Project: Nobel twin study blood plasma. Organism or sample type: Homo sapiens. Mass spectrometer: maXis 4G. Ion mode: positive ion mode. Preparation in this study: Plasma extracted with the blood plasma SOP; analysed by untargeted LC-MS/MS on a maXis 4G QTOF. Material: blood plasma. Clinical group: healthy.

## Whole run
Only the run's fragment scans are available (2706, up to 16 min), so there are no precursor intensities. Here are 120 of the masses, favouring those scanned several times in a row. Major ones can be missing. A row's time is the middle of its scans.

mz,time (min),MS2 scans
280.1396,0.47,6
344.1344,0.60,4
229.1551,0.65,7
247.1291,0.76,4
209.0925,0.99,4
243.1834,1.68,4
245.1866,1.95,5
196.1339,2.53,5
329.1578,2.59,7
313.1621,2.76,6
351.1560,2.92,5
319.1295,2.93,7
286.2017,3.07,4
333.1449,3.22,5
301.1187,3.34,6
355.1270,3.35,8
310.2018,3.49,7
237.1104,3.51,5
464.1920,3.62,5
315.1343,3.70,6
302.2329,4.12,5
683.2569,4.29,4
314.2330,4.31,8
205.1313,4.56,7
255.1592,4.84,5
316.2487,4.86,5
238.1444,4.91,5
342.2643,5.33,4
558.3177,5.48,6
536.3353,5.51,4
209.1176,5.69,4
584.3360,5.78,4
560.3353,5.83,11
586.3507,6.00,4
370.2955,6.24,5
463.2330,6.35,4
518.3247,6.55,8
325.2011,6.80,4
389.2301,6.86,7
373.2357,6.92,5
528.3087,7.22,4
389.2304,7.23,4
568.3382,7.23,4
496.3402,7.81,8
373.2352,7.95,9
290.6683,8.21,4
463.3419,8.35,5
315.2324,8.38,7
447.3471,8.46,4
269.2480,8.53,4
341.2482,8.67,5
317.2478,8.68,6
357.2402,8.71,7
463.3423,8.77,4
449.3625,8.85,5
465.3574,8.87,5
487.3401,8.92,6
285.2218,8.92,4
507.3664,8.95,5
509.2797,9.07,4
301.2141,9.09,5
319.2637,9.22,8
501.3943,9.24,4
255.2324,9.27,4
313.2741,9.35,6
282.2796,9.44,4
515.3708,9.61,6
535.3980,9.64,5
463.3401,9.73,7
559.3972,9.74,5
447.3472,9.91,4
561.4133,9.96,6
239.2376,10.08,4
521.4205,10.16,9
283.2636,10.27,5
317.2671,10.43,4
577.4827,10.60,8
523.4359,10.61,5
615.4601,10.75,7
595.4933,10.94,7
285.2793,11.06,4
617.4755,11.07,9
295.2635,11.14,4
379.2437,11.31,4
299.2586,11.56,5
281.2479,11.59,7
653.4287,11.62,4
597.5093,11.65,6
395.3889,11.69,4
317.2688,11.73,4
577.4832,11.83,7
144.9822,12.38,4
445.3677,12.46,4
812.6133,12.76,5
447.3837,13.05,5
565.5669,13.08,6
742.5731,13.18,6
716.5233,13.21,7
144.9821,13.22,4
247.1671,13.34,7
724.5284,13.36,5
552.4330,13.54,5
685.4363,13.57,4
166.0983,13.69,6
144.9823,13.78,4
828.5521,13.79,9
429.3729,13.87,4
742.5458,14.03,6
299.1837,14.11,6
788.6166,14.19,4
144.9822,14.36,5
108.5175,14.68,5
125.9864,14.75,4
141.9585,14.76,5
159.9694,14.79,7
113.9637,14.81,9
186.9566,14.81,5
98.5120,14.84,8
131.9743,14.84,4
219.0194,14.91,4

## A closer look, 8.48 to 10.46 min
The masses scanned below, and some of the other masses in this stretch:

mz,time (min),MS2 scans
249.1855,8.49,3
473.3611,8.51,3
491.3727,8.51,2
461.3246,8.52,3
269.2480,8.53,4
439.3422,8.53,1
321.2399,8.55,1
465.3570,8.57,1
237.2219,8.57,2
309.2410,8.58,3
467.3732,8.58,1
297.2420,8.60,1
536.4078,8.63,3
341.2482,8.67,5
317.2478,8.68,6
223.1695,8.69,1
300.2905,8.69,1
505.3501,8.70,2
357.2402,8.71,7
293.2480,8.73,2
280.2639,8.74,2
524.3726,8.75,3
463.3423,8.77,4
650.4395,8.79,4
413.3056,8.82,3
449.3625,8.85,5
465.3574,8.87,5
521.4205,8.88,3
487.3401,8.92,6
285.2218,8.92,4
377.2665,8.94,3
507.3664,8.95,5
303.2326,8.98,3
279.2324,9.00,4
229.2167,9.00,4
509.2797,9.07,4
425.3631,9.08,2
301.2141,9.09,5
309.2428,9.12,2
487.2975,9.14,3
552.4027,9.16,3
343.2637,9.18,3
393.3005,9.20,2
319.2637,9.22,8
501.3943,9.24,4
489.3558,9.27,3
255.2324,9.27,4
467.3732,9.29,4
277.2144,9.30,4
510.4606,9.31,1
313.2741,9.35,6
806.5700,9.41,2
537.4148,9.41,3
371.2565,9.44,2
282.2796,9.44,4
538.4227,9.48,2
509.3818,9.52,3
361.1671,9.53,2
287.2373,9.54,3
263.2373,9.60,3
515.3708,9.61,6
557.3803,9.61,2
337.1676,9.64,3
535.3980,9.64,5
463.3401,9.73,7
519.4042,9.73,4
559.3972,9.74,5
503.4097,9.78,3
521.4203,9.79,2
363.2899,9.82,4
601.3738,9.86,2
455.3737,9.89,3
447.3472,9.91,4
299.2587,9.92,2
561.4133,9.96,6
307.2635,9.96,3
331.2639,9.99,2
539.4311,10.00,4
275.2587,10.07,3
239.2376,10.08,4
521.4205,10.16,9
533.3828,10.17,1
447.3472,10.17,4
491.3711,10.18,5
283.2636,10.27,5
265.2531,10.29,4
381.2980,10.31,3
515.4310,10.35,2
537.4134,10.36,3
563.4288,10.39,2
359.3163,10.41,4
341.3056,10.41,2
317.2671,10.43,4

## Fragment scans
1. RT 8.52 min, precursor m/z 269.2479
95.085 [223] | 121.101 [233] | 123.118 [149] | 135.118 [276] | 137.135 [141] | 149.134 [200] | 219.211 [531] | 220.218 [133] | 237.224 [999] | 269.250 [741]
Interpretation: Small ions: 95.085 C7H11+. Formula: undetermined. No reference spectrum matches.

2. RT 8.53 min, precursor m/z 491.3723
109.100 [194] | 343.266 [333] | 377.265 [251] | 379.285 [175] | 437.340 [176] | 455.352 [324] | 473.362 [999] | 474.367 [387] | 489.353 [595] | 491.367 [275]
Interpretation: Composition C30H51O5+; not identified further. A better scan would help confirm this.

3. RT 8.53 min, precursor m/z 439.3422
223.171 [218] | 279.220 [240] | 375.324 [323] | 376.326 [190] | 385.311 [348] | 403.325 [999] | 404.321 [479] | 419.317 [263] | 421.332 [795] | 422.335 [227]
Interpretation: Composition C26H47O5+; not identified further.

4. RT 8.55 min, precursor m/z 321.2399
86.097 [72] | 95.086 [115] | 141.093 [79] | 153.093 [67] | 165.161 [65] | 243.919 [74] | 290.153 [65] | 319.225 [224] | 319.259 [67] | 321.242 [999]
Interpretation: Small ions: 95.086 C7H11+. Formula: undetermined. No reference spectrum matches.

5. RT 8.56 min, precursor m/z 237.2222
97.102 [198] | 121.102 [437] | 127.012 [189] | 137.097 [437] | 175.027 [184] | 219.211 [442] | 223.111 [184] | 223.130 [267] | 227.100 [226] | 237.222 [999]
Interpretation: Ion formula probably C16H29O+. Some main peaks are unassigned, so the spectrum may be mixed.

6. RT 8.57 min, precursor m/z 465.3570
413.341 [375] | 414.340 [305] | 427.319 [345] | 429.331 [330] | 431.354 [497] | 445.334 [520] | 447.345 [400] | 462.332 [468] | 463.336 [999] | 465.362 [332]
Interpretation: Precursor loses H2O to 447.345. Formula: undetermined. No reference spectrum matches.

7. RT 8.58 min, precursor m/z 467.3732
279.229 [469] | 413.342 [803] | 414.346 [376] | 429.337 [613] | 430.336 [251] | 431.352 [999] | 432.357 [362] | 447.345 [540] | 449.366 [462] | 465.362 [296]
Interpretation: Composition C28H51O5+; not identified further.

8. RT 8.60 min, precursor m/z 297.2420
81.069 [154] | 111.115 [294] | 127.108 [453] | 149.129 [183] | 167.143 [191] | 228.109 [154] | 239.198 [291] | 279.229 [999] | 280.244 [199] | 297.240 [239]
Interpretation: Composition C18H33O3+; not identified further. A better scan would help confirm this.

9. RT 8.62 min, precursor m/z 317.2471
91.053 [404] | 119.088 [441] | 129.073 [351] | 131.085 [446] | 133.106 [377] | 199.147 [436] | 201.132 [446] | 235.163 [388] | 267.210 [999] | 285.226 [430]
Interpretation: Formula: undetermined. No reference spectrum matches.

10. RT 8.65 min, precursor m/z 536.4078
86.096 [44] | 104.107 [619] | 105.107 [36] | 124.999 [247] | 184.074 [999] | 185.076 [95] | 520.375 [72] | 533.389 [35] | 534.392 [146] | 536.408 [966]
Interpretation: Likely formula C28H58NO6P ([M+H]+, ion C28H59NO6P+). Class: Glycerophospholipids.
Fragment ions:
  536.408 C28H59NO6P+ precursor
  520.375 C27H55NO6P+ loss of CH4
  184.074 C5H15NO4P+
  124.999 C2H6O4P+
  104.107 C5H14NO+
  86.096 C5H12N+

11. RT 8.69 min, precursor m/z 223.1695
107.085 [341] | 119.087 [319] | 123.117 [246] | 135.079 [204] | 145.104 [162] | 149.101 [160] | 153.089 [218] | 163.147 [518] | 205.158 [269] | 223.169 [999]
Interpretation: Composition C14H23O2+; not identified further.

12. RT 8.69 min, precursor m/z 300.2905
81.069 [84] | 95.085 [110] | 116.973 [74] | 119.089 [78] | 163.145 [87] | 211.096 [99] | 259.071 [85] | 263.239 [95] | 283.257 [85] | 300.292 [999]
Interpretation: Small ions: 95.085 C7H11+, 81.069 C6H9+. Formula: undetermined. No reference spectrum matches.

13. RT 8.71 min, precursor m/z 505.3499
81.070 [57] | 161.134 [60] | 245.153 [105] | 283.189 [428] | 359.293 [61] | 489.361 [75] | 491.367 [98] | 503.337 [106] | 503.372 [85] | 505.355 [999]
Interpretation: Precursor loses C6H10O4 to 359.293. Small ions: 81.070 C6H9+. Formula: undetermined. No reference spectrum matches.

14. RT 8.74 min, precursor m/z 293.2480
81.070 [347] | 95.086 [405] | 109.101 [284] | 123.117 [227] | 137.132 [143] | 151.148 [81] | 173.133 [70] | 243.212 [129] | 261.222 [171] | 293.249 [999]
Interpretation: Composition C19H33O2+; not identified further. Class: Fatty Acyls.
Fragment ions:
  293.249 C19H33O2+ precursor
  261.222 C18H29O+ loss of CH4O
  151.148 C11H19+
  137.132 C10H17+
  123.117 C9H15+
  109.101 C8H13+
  95.086 C7H11+
  81.070 C6H9+

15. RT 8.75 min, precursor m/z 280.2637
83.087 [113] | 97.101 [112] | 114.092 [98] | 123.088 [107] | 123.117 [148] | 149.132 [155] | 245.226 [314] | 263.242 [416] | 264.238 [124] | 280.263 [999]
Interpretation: Composition C18H34NO+; not identified further.

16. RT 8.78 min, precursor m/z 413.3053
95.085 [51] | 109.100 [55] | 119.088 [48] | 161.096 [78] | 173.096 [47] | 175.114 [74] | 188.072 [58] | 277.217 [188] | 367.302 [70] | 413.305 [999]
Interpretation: Likely formula C27H40O3 ([M+H]+, ion C27H41O3+). Class: Steroids and steroid derivatives.
Possible structures for C27H40O3 [M+H]+ (probability):
  47% Calcipotriol, C=C1C(=CC=C2CCCC3(C)C2CCC3C(C)C=CC(O)C2CC2)CC(O)CC1O
  6% C=C1C(=CC=C2CCCC3(C)C(C(C)CC=CC(C)(C)O)=CCC23)CC(O)CC1O
  5% C=C1C(=CC=C2CCCC3(C)C2CCC3C(C)C=C=CC(C)(C)O)CC(O)CC1O
  42% none of these
Fragment ions:
  413.305 C27H41O3+ precursor
  277.217 C18H29O2+
  173.096 C12H13O+
  161.096 C11H13O+
  109.100 C8H13+
  95.085 C7H11+

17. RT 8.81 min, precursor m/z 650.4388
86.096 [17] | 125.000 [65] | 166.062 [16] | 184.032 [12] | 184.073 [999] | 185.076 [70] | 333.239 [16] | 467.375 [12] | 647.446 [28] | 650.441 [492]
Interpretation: Tentatively the lipid PC 25:1;O (C33H64NO9P, [M+H]+).
Fragment ions:
  650.441 C33H65NO9P+ precursor
  184.073 C5H15NO4P+
  125.000 C2H6O4P+

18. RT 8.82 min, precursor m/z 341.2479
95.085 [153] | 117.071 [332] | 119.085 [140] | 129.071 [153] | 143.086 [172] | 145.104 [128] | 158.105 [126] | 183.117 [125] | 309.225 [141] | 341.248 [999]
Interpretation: Ion formula probably C23H33O2+.

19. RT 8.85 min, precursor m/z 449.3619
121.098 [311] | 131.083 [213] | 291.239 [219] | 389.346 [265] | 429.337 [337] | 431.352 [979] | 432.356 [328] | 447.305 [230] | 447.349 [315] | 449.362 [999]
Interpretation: Ion formula probably C28H49O4+.

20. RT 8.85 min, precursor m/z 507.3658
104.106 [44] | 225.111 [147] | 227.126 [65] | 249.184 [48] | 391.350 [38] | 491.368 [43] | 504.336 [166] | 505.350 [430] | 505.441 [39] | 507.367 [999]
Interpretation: Ion formula probably C28H52NaO6+.

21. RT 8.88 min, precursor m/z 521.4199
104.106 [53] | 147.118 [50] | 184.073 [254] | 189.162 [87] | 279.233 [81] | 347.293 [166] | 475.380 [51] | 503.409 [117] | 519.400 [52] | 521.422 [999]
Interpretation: Precursor loses H2O to 503.409. Formula: undetermined. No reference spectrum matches.

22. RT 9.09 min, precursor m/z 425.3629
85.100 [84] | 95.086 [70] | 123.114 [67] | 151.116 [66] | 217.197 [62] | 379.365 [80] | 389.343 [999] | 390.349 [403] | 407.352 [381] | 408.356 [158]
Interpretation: Composition C26H49O4+; not identified further.
Fragment ions:
  407.352 C26H47O3+ loss of H2O
  389.343 C26H45O2+ loss of 2 H2O
  95.086 C7H11+

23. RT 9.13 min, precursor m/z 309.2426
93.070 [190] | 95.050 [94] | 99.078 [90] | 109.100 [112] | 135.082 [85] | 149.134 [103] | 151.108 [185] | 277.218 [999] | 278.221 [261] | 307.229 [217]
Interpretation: Composition C19H33O3+; not identified further.
Fragment ions:
  277.218 C18H29O2+ loss of CH4O
  135.082 C9H11O+
  93.070 C7H9+

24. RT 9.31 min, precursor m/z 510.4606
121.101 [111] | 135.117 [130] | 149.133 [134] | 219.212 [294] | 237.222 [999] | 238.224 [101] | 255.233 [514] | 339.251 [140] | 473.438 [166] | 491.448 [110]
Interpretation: Ion formula probably C32H61O4+. What was isolated is the M+1 isotope of that ion.

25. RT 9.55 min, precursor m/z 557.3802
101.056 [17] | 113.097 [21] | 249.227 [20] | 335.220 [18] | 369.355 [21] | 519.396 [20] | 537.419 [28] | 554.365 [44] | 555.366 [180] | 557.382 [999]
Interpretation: Ion formula probably C32H54NaO6+. This ion alone may not settle the call.

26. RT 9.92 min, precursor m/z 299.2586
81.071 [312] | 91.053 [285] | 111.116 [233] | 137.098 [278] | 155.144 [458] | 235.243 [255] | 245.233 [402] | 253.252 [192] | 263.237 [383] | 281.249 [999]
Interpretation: Composition C18H35O3+; not identified further.
Fragment ions:
  281.249 C18H33O2+ loss of H2O
  263.237 C18H31O+ loss of 2 H2O
  253.252 C17H33O+ loss of CH2O2
  235.243 C17H31+ loss of CH2O2 + H2O
  155.144 C10H19O+
  111.116 C8H15+
  91.053 C7H7+
  81.071 C6H9+

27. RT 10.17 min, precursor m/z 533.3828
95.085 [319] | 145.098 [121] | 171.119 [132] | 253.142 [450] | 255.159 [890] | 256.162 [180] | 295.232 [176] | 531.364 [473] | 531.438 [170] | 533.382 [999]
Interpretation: Small ions: 145.098 C6H13N2O2+, 95.085 C7H11+. Formula: undetermined. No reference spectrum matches.

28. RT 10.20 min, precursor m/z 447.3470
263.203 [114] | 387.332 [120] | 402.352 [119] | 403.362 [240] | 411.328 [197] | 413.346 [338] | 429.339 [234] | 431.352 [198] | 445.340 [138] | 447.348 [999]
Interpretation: Ion formula probably C28H47O4+.

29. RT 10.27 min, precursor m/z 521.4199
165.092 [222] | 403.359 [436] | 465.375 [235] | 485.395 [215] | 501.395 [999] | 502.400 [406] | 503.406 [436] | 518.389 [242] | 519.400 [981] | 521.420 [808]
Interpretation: Ion formula probably C32H57O5+. A better scan would help confirm this.

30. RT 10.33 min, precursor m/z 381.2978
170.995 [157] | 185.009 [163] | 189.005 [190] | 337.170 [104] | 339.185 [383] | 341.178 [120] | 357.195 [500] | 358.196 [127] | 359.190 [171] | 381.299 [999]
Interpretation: Composition C21H42NaO4+; not identified further. This ion alone may not settle the call. Some main peaks are unassigned, so the spectrum may be mixed.

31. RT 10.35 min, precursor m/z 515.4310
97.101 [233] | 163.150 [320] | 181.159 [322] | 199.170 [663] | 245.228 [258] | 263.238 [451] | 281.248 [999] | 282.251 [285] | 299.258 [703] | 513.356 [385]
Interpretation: Likely formula C30H58O6 ([M+H]+, ion C30H59O6+). Class: Fatty Acyls.
Fragment ions:
  299.258 C18H35O3+
  281.248 C18H33O2+
  263.238 C18H31O+
  199.170 C12H23O2+
  181.159 C12H21O+
  97.101 C7H13+

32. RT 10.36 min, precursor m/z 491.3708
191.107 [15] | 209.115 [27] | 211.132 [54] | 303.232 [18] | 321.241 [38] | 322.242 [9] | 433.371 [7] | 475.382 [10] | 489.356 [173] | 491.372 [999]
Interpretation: Likely formula C28H52O5 ([M+Na]+, ion C28H52NaO5+).

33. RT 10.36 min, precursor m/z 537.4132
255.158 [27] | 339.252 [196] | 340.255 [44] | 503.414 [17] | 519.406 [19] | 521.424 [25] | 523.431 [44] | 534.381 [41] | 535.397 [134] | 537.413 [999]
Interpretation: Elutes with scan 31, and the two masses fit one molecule, C30H58O6, as [M+H]+ there and [M+Na]+ here. So this ion is probably C30H58NaO6+.

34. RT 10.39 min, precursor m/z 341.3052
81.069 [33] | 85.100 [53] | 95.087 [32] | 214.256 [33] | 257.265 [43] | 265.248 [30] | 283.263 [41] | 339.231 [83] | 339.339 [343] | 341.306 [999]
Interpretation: Ion formula probably C21H41O3+.

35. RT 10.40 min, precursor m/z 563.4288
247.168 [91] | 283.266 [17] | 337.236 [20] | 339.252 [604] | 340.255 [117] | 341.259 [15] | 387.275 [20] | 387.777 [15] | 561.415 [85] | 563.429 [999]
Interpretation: Ion formula probably C32H60NaO6+.
Fragment ions:
  563.429 C32H60NaO6+ precursor
  339.252 C18H36NaO4+
  247.168 C14H24NaO2+

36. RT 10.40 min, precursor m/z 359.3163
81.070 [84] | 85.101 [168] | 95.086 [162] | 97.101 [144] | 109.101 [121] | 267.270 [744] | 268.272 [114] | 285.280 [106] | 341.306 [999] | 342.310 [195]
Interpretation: Likely the lipid MG 18:0 (C21H42O4, [M+H]+).
Fragment ions:
  341.306 C21H41O3+ loss of H2O
  285.280 C18H37O2+ loss of C3H6O2
  109.101 C8H13+
  97.101 C7H13+
  95.086 C7H11+
  85.101 C6H13+
  81.070 C6H9+

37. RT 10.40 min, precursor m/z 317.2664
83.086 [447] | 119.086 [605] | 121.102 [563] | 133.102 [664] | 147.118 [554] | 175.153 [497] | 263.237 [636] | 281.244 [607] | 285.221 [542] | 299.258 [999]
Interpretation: Small ions: 83.086 C6H11+. Formula: undetermined. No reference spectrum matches.

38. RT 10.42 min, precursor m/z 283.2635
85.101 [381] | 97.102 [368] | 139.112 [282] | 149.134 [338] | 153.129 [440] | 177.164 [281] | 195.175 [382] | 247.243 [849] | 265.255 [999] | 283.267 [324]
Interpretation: Composition C18H35O2+; not identified further. A better scan would help confirm this.

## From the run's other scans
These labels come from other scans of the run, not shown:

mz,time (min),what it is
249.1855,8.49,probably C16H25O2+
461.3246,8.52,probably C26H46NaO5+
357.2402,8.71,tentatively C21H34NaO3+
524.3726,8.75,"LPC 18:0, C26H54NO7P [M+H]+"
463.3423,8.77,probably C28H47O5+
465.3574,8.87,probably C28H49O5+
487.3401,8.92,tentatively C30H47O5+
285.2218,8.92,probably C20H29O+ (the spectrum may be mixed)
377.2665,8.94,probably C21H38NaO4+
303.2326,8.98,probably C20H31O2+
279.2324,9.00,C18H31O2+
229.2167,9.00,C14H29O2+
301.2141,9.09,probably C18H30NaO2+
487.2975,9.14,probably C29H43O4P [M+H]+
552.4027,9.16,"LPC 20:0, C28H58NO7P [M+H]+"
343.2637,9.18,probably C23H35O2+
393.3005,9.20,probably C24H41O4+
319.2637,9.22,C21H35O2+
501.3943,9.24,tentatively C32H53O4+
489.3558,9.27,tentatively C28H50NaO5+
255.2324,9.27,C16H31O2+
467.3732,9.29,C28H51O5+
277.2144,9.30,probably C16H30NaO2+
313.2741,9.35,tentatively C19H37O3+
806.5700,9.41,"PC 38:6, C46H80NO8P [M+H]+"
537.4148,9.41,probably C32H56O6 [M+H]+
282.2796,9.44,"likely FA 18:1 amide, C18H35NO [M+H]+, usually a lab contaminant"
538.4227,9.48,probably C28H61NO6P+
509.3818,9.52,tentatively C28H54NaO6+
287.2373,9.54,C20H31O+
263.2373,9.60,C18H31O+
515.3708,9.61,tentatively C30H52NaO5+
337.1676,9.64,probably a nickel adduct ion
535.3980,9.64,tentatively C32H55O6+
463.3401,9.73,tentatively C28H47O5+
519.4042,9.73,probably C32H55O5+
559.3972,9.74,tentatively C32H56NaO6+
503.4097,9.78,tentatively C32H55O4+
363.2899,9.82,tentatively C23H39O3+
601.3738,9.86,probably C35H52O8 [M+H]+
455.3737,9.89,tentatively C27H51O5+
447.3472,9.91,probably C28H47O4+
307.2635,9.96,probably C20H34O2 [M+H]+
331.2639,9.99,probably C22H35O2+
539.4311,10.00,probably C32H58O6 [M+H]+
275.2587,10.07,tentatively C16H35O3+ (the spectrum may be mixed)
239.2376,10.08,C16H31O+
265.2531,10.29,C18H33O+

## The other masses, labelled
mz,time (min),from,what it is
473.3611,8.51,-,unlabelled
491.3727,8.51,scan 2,probably C30H51O5+
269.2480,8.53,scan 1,unlabelled
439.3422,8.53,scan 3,probably C26H47O5+
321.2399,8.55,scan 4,unlabelled
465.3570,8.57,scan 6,unlabelled
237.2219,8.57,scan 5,tentatively C16H29O+ (the spectrum may be mixed)
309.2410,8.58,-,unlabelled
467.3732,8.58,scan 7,probably C28H51O5+
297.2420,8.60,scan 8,probably C18H33O3+
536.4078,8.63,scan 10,probably C28H58NO6P [M+H]+
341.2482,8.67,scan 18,tentatively C23H33O2+
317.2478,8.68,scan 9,unlabelled
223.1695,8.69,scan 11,probably C14H23O2+
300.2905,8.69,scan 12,unlabelled
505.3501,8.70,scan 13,unlabelled
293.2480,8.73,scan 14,C19H33O2+
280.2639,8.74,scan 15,probably C18H34NO+
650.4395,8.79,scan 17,"tentatively PC 25:1;O, C33H64NO9P [M+H]+"
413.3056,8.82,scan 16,probably C27H40O3 [M+H]+
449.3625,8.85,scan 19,tentatively C28H49O4+
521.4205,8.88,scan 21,unlabelled
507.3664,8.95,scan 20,tentatively C28H52NaO6+
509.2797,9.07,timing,probably [M+Na]+ of the molecule that gives 487.2975 (C29H43O4P)
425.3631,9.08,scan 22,C26H49O4+
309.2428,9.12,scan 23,C19H33O3+
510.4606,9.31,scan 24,perhaps an isotope peak of C32H61O4+
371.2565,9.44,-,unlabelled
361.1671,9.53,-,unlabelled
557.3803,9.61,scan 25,tentatively C32H54NaO6+
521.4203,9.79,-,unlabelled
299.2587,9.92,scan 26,C18H35O3+
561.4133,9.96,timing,probably [M+Na]+ of the molecule that gives 539.4311 (C32H58O6)
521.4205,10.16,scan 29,tentatively C32H57O5+
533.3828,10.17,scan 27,unlabelled
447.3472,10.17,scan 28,tentatively C28H47O4+
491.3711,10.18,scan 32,probably C28H52O5 [M+Na]+
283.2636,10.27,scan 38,probably C18H35O2+
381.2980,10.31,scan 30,probably C21H42NaO4+ (the spectrum may be mixed)
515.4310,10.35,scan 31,probably C30H58O6 [M+H]+
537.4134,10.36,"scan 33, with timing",probably [M+Na]+ of the molecule that gives 515.4310 (C30H58O6)
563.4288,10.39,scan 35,tentatively C32H60NaO6+
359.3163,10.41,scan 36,"likely MG 18:0, C21H42O4 [M+H]+"
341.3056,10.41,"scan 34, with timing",probably [M+H-H2O]+ of the molecule that gives 359.3163 (likely MG 18:0)
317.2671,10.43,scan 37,unlabelled

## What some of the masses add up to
- At 9.14 min, 2 masses probably come from one molecule, C29H43O4P: 487.2975 [M+H]+ and 509.2797 [M+Na]+.
- At 10.00 min, 2 masses probably come from one molecule, C32H58O6: 539.4311 [M+H]+ and 561.4133 [M+Na]+.
- At 10.35 min, 2 masses probably come from one molecule, C30H58O6: 515.4310 [M+H]+ and 537.4134 [M+Na]+.
- At 10.41 min, 2 masses probably come from one molecule, likely MG 18:0 (C21H42O4): 359.3163 [M+H]+ and 341.3056 [M+H-H2O]+.